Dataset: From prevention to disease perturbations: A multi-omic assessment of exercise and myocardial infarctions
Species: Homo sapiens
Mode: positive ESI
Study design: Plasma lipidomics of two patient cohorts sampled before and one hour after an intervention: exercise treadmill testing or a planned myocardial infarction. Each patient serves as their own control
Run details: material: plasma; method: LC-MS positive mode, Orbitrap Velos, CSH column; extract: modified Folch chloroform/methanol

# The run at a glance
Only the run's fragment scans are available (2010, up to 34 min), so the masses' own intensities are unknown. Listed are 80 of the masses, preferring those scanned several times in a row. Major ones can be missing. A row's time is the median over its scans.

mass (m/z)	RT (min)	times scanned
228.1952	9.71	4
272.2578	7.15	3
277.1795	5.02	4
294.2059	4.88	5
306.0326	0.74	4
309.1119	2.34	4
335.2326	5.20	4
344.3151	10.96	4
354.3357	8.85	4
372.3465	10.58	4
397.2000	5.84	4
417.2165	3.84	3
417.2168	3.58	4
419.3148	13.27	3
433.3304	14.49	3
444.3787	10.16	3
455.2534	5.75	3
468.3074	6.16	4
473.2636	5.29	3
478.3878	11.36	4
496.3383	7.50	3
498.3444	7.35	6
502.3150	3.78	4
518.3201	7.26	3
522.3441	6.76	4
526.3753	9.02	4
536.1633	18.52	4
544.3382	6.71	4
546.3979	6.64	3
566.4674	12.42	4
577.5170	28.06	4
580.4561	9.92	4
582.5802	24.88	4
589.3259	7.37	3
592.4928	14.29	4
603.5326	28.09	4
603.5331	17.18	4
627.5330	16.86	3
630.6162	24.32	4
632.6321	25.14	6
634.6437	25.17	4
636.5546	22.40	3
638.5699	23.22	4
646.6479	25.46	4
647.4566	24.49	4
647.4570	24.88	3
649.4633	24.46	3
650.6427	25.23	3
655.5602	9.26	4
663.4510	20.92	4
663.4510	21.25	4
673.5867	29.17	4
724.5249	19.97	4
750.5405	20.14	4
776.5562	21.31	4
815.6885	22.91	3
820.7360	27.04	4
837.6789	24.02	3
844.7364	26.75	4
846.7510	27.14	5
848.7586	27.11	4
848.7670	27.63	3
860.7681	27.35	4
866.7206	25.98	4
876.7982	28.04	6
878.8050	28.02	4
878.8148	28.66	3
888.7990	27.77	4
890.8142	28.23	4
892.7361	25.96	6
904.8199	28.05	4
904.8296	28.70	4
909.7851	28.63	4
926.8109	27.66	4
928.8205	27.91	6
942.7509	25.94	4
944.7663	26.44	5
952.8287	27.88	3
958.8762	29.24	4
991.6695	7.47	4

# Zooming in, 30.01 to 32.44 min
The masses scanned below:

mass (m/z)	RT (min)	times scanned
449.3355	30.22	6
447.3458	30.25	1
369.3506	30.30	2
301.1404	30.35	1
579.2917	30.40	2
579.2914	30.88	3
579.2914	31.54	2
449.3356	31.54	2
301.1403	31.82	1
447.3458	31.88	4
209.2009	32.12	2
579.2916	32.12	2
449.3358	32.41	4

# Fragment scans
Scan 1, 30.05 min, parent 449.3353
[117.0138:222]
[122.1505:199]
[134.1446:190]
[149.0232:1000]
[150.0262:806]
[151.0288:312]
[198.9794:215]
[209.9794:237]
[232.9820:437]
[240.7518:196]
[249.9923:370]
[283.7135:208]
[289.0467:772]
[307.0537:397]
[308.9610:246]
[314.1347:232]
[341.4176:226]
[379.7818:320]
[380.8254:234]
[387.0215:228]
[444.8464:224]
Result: Ion formula probably C26H45N2O4+. This scan alone may not settle the call.

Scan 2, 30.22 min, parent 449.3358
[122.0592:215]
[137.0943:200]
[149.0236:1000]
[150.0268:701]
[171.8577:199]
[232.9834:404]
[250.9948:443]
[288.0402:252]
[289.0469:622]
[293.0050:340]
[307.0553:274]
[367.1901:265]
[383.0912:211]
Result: Ion formula probably C26H45N2O4+. This scan alone may not settle the call.

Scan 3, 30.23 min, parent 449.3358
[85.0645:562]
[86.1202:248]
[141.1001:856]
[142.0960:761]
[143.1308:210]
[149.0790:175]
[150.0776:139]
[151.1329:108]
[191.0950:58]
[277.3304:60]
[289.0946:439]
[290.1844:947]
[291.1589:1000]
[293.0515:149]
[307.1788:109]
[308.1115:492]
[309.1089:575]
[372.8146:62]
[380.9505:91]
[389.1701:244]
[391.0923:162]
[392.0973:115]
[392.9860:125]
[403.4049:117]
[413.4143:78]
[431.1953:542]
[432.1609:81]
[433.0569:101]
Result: Ion formula probably C26H45N2O4+. This scan alone may not settle the call. Some main peaks are unassigned, so the spectrum may be mixed.

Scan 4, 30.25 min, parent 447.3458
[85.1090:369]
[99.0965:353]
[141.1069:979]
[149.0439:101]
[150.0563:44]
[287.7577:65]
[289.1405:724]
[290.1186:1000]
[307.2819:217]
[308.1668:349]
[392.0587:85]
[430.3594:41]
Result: Ion formula probably C28H47O4+. This scan alone may not settle the call. Some main peaks are unassigned, so the spectrum may be mixed.

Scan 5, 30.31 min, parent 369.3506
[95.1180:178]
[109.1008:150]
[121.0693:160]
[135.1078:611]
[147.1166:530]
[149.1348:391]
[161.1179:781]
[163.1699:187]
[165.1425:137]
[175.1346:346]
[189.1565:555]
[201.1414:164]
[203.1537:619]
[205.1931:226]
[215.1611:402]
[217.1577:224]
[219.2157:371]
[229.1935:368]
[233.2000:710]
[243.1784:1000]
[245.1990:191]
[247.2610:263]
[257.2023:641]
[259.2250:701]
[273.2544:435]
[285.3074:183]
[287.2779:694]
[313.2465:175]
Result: The ion is C27H45+. This scan alone may not settle the call. Some main peaks are unassigned, so the spectrum may be mixed.

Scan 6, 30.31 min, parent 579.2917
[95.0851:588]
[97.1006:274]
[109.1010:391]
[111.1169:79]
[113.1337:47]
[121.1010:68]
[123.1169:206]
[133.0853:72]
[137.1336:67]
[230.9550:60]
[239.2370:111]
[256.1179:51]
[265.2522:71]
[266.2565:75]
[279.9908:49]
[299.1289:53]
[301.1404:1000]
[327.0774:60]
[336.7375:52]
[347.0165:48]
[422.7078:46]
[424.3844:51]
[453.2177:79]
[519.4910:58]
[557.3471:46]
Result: Peaks explained: 301.1404 C16H22NaO4+, 95.0851 C7H11+. Ion formula probably C32H44NaO8+.

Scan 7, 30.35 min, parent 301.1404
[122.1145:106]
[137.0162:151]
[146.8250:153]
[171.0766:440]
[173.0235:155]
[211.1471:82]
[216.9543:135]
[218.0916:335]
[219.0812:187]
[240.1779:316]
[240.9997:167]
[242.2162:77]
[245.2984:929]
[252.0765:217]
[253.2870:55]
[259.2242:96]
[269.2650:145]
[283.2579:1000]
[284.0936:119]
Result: Ion formula probably C16H22NaO4+. This scan alone may not settle the call.

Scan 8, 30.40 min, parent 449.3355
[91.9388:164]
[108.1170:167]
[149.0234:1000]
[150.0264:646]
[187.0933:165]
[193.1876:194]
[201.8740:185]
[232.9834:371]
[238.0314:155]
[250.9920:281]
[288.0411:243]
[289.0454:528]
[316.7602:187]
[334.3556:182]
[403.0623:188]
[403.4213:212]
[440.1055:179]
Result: Ion formula probably C26H45N2O4+.

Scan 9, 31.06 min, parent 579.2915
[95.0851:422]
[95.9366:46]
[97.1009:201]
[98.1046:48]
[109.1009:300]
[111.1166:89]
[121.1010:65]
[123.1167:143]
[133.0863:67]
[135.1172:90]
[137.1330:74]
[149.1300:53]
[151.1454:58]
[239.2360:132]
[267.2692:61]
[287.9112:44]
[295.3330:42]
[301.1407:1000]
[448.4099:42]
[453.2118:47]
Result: Assigned product ions: 301.1407 C16H22NaO4+, 109.1009 C8H13+, 95.0851 C7H11+. Ion formula probably C32H44NaO8+.

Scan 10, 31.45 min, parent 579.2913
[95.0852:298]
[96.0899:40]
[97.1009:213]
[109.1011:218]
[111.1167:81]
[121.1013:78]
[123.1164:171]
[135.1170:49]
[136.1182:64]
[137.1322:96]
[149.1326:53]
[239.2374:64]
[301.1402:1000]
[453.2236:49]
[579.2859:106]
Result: Peaks explained: 301.1402 C16H22NaO4+, 109.1011 C8H13+, 95.0852 C7H11+. Ion formula probably C32H44NaO8+.

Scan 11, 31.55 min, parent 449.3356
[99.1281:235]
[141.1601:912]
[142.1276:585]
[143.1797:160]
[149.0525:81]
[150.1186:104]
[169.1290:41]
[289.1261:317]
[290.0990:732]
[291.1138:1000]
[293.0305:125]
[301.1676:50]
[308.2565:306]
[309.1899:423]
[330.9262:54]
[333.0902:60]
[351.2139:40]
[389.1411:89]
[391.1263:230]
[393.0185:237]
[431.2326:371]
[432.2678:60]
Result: Ion formula probably C26H45N2O4+. This scan alone may not settle the call. Some main peaks are unassigned, so the spectrum may be mixed.

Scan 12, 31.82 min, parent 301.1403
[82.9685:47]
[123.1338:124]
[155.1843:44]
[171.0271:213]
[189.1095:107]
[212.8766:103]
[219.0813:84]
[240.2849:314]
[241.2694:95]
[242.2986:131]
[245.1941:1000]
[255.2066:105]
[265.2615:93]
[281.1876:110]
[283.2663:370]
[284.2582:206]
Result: Ion formula probably C16H22NaO4+. This scan alone may not settle the call.

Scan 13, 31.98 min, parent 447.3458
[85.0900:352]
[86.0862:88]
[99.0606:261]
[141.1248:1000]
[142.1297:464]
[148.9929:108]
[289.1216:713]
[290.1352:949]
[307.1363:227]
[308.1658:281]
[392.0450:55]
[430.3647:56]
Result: Ion formula probably C28H47O4+. This scan alone may not settle the call. Some main peaks are unassigned, so the spectrum may be mixed.

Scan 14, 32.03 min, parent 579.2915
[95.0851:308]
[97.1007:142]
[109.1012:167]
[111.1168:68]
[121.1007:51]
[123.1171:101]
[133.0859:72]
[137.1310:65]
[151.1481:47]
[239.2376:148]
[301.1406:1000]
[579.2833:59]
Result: Fragments: 301.1406 C16H22NaO4+, 239.2376 C16H31O+, 109.1012 C8H13+, 95.0851 C7H11+. Ion formula probably C32H44NaO8+.

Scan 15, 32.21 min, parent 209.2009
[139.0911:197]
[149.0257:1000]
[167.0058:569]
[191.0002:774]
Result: Ion formula probably C13H25N2+. Possibly formed in the source. Some main peaks are unassigned, so the spectrum may be mixed.

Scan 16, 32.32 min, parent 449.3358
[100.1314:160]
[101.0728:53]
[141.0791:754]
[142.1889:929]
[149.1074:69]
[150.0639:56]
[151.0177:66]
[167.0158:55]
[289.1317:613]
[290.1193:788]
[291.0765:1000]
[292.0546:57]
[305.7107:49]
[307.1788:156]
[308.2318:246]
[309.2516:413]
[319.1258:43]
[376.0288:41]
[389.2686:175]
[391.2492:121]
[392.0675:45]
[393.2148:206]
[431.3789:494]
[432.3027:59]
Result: Ion formula probably C26H45N2O4+. This scan alone may not settle the call. Some main peaks are unassigned, so the spectrum may be mixed.

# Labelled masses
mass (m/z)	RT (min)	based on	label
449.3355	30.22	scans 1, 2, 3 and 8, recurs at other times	tentatively C26H45N2O4+ (perhaps background, or a peak's tail)
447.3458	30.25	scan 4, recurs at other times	tentatively C28H47O4+ (the spectrum may be mixed) (perhaps background, or a peak's tail)
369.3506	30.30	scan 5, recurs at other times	probably C27H45+ (the spectrum may be mixed) (perhaps background, or a peak's tail)
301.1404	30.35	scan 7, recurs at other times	tentatively C16H22NaO4+ (perhaps background, or a peak's tail)
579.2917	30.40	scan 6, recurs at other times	tentatively C32H44NaO8+ (perhaps background, or a peak's tail)
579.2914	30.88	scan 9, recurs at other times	tentatively C32H44NaO8+ (perhaps background, or a peak's tail)
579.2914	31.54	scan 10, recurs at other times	tentatively C32H44NaO8+ (perhaps background, or a peak's tail)
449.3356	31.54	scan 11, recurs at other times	tentatively C26H45N2O4+ (the spectrum may be mixed) (perhaps background, or a peak's tail)
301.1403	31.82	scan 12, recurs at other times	tentatively C16H22NaO4+ (perhaps background, or a peak's tail)
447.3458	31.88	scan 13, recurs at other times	tentatively C28H47O4+ (the spectrum may be mixed) (perhaps background, or a peak's tail)
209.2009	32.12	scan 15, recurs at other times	tentatively C13H25N2+ (the spectrum may be mixed) (perhaps background, or a peak's tail)
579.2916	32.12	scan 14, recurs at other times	tentatively C32H44NaO8+ (perhaps background, or a peak's tail)
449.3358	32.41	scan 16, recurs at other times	tentatively C26H45N2O4+ (the spectrum may be mixed) (perhaps background, or a peak's tail)